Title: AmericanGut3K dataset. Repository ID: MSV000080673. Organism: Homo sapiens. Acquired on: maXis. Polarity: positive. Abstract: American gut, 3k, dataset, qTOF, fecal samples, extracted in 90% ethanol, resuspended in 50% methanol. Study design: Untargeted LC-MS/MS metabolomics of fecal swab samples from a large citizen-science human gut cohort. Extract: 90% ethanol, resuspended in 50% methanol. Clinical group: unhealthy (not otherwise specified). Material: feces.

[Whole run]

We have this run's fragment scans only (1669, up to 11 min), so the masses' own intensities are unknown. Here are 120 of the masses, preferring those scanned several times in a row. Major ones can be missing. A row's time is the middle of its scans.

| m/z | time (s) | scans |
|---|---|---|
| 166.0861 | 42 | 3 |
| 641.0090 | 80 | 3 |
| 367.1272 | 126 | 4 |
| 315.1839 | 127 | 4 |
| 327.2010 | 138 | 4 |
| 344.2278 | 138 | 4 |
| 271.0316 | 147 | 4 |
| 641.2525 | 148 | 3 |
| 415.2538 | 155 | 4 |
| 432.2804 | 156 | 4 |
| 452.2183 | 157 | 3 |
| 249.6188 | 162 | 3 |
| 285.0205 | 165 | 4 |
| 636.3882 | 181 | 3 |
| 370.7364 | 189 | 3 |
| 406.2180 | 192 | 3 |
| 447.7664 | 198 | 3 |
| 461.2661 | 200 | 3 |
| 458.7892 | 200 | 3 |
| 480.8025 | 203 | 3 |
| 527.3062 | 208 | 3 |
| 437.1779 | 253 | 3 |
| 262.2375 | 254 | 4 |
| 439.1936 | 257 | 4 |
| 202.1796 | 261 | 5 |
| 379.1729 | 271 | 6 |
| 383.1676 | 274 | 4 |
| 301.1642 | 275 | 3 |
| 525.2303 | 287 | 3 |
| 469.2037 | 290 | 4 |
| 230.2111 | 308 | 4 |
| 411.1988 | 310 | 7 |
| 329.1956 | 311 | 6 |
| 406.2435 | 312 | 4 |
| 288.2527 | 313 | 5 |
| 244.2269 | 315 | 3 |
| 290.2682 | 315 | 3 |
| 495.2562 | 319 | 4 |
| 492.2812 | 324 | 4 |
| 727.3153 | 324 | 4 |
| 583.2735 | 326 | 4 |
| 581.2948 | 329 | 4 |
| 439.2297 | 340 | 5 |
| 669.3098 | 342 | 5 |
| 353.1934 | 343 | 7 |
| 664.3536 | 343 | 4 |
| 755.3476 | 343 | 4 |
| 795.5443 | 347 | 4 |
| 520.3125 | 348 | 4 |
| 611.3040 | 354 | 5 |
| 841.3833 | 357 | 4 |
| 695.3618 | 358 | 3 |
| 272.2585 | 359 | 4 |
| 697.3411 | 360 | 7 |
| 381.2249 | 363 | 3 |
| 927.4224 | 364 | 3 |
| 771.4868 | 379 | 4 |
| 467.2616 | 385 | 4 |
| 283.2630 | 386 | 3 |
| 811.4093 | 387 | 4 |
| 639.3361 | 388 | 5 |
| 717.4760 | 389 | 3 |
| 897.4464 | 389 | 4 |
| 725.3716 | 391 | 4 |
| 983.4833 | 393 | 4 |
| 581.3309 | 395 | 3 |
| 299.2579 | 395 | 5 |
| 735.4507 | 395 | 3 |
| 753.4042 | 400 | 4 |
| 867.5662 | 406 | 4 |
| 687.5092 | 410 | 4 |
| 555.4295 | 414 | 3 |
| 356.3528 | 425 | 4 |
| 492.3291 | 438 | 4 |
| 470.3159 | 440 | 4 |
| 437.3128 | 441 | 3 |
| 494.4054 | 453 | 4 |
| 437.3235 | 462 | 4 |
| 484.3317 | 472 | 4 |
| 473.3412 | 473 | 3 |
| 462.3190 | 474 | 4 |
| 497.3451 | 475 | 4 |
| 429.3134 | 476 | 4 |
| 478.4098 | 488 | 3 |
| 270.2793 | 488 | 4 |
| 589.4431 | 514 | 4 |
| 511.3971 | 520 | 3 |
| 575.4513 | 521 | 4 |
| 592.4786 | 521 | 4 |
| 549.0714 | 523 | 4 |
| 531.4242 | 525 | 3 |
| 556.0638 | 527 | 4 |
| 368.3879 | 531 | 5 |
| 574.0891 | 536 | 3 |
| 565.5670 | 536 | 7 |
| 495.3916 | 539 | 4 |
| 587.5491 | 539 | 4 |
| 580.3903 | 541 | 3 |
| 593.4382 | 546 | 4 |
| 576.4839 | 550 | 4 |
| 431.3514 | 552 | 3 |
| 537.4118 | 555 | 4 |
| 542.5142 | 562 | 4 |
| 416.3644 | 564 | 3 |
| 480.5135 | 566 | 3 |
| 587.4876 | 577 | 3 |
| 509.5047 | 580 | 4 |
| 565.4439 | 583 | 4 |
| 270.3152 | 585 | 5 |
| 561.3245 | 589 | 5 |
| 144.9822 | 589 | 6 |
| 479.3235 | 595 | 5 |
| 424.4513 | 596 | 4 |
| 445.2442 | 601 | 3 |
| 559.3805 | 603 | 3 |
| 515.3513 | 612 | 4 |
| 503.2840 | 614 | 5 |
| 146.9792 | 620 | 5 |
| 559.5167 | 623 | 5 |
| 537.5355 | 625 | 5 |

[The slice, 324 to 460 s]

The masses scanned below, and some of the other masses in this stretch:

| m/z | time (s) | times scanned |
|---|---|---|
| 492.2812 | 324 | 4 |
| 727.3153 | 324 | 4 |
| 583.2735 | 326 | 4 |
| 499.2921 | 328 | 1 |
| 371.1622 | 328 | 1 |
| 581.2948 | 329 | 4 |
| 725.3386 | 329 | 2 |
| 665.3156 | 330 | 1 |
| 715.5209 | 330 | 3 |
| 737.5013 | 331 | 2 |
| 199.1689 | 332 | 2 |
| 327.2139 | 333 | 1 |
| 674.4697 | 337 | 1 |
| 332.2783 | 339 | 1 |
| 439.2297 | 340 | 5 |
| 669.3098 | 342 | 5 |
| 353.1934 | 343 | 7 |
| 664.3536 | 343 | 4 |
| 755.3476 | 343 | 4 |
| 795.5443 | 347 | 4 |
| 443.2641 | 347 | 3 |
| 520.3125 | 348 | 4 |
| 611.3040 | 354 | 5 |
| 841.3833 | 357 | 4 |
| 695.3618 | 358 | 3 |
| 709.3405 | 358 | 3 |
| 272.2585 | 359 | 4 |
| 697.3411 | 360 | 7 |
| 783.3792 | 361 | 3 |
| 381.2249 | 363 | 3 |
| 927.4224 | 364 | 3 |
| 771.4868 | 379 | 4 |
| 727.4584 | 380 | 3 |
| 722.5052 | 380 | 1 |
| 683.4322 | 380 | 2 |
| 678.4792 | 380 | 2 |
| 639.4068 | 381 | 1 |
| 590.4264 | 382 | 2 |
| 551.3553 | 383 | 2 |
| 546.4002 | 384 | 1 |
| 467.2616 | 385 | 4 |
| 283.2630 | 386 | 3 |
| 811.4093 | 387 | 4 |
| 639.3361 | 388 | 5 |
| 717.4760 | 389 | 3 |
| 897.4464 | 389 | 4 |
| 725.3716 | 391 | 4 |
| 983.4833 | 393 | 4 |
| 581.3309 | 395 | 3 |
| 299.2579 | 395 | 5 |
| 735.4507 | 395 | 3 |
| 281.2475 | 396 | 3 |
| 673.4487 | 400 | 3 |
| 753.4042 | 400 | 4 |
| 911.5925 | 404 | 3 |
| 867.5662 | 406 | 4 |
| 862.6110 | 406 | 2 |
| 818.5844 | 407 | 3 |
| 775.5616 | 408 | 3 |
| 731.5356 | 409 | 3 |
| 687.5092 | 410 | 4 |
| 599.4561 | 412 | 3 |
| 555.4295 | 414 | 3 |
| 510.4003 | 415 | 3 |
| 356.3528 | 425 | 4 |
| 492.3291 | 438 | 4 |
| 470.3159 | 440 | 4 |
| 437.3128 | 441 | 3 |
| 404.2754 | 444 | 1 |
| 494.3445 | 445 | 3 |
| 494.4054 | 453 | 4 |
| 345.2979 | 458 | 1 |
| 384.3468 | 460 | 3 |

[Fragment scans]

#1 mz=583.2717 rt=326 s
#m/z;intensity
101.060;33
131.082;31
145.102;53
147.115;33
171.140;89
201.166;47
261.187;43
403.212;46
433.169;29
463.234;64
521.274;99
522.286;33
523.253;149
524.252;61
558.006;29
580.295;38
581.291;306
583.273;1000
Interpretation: Best ion formula, uncertain: C27H44NaO12+. A better scan would help confirm this.

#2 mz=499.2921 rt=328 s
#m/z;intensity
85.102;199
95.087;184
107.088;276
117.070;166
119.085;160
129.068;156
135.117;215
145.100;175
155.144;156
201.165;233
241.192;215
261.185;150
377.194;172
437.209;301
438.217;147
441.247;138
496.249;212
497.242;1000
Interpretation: By mass alone: 135.117 C10H15+, 119.085 C9H11+, 117.070 C9H9+.

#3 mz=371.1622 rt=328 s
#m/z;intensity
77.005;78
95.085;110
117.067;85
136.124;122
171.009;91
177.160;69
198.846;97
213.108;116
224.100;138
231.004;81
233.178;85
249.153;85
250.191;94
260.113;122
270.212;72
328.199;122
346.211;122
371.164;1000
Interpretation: Best ion formula, uncertain: C25H23O3+. May be an in-source fragment.

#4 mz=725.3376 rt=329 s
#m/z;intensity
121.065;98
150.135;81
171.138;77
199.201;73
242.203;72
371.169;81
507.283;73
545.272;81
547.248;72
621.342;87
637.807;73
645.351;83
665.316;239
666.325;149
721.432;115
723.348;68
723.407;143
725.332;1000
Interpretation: Precursor loses C2H4O2 to 665.316, C6H12O6 to 545.272. Best ion formula, uncertain: C34H54NaO15+. A better scan would help confirm this.

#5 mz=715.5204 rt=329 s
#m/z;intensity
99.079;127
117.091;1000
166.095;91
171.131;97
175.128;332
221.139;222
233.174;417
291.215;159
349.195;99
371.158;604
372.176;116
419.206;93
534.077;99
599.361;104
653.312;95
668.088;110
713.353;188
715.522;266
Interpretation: Best ion formula, uncertain: C36H75O13+.

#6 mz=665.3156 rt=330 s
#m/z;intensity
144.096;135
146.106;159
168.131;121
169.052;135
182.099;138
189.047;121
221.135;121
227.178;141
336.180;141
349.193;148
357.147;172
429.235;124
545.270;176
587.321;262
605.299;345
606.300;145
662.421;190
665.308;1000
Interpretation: Best ion formula, uncertain: C32H50NaO13+. A better scan would help confirm this.

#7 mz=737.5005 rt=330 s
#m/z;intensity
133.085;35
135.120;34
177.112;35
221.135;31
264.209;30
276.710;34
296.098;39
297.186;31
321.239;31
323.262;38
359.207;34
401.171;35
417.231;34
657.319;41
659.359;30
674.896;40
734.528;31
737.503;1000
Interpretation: Composition C36H74NaO13+; not identified further. Another ion of the same compound would help confirm this.

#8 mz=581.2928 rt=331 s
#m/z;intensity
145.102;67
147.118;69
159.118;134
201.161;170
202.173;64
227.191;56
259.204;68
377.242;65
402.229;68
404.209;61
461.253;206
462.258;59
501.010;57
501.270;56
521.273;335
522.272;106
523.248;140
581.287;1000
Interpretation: Precursor loses C2H4O2 to 521.273. By mass alone: 145.102 C11H13+.

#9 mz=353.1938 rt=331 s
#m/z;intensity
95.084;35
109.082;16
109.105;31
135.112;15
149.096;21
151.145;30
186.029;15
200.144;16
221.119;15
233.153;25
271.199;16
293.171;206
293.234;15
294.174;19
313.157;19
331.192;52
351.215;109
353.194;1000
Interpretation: Precursor loses C2H4O2 to 293.171. Best ion formula, uncertain: C17H30NaO6+.

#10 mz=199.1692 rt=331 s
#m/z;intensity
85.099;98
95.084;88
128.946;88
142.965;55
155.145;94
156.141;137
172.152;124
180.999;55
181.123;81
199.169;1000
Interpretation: Ion C12H23O2+, likely [M+H]+ of C12H22O2; structure open.

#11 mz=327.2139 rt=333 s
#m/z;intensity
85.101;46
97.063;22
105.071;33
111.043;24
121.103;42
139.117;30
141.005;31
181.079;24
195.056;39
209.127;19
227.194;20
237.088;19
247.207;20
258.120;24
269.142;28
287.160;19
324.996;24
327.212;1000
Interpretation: Composition C16H32NaO5+; not identified further. Another ion of the same compound would help confirm this.

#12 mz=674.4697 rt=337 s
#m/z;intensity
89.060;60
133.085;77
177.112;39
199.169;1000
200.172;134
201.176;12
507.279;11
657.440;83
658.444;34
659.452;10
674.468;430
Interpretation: [M+NH4]+ of C32H64O13, probably CCCCCCCCCC(=O)OCCOCCOCCOCCOCCOCCOCCOCCOCCOCCOCCO.
Candidates for C32H64O13 [M+NH4]+, with the chance of each: CCCCCCCCCC(=O)OCCOCCOCCOCCOCCOCCOCCOCCOCCOCCOCCO (76%) | none of these (24%)

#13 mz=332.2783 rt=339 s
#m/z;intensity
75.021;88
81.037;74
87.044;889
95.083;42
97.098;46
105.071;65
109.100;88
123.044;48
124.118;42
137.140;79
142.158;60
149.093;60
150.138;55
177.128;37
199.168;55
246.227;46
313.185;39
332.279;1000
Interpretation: By mass alone: 142.158 C9H20N+, 87.044 C4H7O2+. Tentative formulas, best first: C18H38NO4+ 0.48.

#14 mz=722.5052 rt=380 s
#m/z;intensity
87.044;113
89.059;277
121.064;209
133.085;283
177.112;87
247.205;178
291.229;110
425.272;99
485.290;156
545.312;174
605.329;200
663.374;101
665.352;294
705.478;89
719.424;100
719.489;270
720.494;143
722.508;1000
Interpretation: Precursor loses NH3 to 705.478. Composition C37H72NO12+; not identified further.

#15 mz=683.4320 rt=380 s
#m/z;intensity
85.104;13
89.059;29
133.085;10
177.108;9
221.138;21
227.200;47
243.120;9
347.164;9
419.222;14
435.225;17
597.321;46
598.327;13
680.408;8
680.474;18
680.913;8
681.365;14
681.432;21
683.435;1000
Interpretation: Ion C35H64NaO11+, likely [M+Na]+ of C35H64O11; structure open. Another ion of the same compound would help confirm this.

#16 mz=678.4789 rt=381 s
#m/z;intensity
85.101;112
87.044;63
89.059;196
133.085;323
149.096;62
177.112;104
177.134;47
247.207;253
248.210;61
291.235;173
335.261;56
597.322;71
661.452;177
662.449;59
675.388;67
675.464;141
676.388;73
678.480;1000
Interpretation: Appears at about the same time as scan 15, and the two masses fit one molecule, C35H64O11, as [M+Na]+ there and [M+NH4]+ here. So this ion is probably C35H68NO11+.
Candidates for C35H64O11 [M+NH4]+, with the chance of each: CCCCCCCCCc1ccc(OCCOCCOCCOCCOCCOCCOCCOCCOCCOCCO)cc1 (26%) | CCCCCCC(C)(C)c1ccc(OCCOCCOCCOCCOCCOCCOCCOCCOCCOCCO)cc1 (19%) | none of these (55%)

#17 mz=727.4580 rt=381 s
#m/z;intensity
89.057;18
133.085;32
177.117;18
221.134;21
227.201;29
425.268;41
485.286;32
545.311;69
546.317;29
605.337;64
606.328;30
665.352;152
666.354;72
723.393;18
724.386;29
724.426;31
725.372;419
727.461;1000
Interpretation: Best ion formula, uncertain: C37H68NaO12+. Another ion of the same compound would help confirm this.

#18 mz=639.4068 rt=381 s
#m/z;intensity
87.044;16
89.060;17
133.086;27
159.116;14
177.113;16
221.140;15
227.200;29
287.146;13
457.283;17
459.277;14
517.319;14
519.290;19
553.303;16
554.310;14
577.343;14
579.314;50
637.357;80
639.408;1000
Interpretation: Best ion formula, uncertain: C33H60NaO10+. A better scan would help confirm this.

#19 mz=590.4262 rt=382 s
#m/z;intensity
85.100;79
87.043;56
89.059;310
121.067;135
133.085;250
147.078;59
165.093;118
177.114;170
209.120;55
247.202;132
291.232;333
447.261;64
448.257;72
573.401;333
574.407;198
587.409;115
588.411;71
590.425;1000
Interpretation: Precursor loses NH3 to 573.401. Best ion formula, uncertain: C31H60NO9+.

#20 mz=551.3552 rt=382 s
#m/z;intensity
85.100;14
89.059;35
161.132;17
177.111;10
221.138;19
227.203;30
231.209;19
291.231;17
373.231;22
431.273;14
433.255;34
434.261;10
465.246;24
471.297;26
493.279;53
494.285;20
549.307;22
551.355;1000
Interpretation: Ion C29H52NaO8+, likely [M+Na]+ of C29H52O8; structure open. Another ion of the same compound would help confirm this.

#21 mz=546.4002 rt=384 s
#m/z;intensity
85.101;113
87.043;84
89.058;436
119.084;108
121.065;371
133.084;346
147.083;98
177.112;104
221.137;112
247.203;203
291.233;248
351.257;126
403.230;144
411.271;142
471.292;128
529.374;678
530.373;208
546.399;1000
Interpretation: Appears at about the same time as scan 20, and together they fit one molecule, C29H52O8, as [M+Na]+ there and [M+NH4]+ here. That would make the ion C29H56NO8+.

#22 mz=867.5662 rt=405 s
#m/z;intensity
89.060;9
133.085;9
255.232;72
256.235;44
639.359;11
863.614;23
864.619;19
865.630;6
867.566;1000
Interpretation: [M+Na]+ of C42H84O16; probably CCCCCCCCCCCCCC(=O)OCCOCCOCCOCCOCCOCCOCCOCCOCCOCCOCCOCCOCCOCCO or a near isomer. Another ion of the same compound would help confirm this.

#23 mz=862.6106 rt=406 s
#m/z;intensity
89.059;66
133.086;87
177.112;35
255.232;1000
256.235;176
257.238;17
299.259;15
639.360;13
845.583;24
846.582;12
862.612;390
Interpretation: Elutes with scan 22, and together they fit one molecule, C42H84O16, as [M+Na]+ there and [M+NH4]+ here. [M+NH4]+ of C42H84O16; probably CCCCCCCCCCCCCC(=O)OCCOCCOCCOCCOCCOCCOCCOCCOCCOCCOCCOCCOCCOCCO or a near isomer.

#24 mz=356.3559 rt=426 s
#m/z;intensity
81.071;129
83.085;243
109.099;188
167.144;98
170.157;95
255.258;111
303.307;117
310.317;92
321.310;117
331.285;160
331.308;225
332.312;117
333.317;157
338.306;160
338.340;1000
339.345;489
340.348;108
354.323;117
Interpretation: By mass alone: 83.085 C6H11+.

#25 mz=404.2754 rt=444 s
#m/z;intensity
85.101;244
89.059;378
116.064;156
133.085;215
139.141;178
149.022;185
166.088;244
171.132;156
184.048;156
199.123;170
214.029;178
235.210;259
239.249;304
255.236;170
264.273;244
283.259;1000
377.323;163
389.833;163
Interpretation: By mass alone: 89.059 C4H9O2+, 85.101 C6H13+.

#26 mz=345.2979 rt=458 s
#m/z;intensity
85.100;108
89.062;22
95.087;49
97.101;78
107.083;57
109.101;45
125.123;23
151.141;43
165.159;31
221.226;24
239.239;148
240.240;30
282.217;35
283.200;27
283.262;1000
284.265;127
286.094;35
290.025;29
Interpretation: [M+H]+ of C20H40O4; a weak lead is 2-(2-hydroxyethoxy)ethyl hexadecanoate, CCCCCCCCCCCCCCCC(=O)OCCOCCO or something close to it. A better scan would help confirm this.

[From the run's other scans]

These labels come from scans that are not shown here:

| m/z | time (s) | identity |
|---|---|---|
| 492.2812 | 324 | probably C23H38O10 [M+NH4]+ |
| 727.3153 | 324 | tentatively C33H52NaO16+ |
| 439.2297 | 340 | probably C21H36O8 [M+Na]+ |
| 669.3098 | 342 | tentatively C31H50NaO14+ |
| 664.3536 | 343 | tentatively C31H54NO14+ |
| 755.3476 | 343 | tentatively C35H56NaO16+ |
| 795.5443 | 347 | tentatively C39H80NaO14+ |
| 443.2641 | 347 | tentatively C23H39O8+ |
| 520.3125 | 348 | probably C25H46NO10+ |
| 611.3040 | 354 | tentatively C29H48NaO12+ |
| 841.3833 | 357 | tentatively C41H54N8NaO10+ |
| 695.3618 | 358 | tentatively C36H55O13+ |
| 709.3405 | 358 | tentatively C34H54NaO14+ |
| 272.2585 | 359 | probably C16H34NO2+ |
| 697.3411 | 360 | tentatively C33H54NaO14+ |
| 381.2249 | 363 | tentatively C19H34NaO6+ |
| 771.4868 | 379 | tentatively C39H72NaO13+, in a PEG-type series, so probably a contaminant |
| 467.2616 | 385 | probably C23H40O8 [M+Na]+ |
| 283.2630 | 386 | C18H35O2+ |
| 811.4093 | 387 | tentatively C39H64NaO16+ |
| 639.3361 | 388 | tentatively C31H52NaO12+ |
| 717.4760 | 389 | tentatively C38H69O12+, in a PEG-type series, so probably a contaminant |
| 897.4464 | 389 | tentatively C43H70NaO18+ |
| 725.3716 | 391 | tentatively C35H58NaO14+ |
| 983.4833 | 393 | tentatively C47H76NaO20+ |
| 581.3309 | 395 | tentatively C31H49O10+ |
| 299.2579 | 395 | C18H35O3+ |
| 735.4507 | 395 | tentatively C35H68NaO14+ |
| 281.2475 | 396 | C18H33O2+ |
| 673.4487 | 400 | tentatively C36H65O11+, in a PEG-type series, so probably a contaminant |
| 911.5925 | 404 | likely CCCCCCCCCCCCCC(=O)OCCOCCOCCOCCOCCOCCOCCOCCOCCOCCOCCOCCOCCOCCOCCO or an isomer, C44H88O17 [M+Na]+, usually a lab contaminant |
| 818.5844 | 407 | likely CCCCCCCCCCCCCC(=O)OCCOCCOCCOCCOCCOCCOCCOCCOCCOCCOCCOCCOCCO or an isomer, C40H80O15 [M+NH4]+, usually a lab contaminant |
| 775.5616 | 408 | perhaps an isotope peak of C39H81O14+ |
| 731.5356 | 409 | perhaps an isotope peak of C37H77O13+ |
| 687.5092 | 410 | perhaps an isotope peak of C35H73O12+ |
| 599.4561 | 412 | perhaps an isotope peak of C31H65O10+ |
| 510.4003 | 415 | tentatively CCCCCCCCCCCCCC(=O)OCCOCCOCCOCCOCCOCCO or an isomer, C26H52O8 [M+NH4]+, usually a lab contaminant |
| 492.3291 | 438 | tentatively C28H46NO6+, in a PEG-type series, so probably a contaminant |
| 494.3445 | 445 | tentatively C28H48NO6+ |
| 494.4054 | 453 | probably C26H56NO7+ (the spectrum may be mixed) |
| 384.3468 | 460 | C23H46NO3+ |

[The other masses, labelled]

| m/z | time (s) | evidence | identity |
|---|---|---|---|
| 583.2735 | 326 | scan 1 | tentatively C27H44NaO12+ |
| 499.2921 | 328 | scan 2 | unlabelled |
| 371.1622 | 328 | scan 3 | tentatively C25H23O3+ |
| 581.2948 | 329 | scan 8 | unlabelled |
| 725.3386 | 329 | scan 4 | tentatively C34H54NaO15+ |
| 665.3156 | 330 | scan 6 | tentatively C32H50NaO13+ |
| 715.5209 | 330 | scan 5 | tentatively C36H75O13+ |
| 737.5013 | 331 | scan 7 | probably C36H74NaO13+ |
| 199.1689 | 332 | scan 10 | probably C12H22O2 [M+H]+ |
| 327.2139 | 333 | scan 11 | probably C16H32NaO5+ |
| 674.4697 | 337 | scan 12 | likely CCCCCCCCCC(=O)OCCOCCOCCOCCOCCOCCOCCOCCOCCOCCOCCO, C32H64O13 [M+NH4]+, usually a lab contaminant |
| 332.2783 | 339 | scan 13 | unlabelled |
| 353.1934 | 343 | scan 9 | tentatively C17H30NaO6+ |
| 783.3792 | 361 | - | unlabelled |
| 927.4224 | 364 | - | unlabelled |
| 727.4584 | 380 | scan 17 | tentatively C37H68NaO12+, in a PEG-type series, so probably a contaminant |
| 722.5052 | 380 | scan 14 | probably C37H72NO12+, in a PEG-type series, so probably a contaminant |
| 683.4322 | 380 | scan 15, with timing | probably [M+Na]+ of the molecule that gives 678.4792 (C35H64O11), in a PEG-type series, so probably a contaminant |
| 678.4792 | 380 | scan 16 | probably C35H64O11 [M+NH4]+, in a PEG-type series, so probably a contaminant |
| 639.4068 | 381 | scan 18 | tentatively C33H60NaO10+, in a PEG-type series, so probably a contaminant |
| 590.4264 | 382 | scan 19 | tentatively C31H60NO9+, in a PEG-type series, so probably a contaminant |
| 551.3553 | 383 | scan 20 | probably C29H52O8 [M+Na]+ |
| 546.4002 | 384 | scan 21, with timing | probably [M+NH4]+ of the molecule that gives 551.3553 (C29H52O8) |
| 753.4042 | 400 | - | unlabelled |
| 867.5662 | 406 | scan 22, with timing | probably [M+Na]+ of the molecule that gives 862.6110 (C42H84O16), usually a lab contaminant |
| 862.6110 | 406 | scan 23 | likely CCCCCCCCCCCCCC(=O)OCCOCCOCCOCCOCCOCCOCCOCCOCCOCCOCCOCCOCCOCCO or an isomer, C42H84O16 [M+NH4]+, usually a lab contaminant |
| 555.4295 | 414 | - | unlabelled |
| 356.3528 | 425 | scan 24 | unlabelled |
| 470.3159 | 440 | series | probably a PEG-type polymer or detergent, one of a series with steps of C2H4O |
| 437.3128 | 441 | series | probably a PEG-type polymer or detergent, one of a series with steps of C2H4O |
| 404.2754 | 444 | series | probably a PEG-type polymer or detergent, one of a series with steps of C2H4O |
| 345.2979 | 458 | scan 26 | tentatively 2-(2-hydroxyethoxy)ethyl hexadecanoate or an isomer, C20H40O4 [M+H]+, usually a lab contaminant |

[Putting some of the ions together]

- At 380 s, 2 masses probably come from one molecule, C35H64O11, in a PEG-type series, so probably a contaminant: 678.4792 [M+NH4]+ and 683.4322 [M+Na]+.
- At 383 s, 2 masses probably come from one molecule, C29H52O8: 551.3553 [M+Na]+ and 546.4002 [M+NH4]+.
- At 406 s, 2 masses probably come from one molecule, likely CCCCCCCCCCCCCC(=O)OCCOCCOCCOCCOCCOCCOCCOCCOCCOCCOCCOCCOCCOCCO or an isomer (C42H84O16), usually a lab contaminant: 862.6110 [M+NH4]+ and 867.5662 [M+Na]+.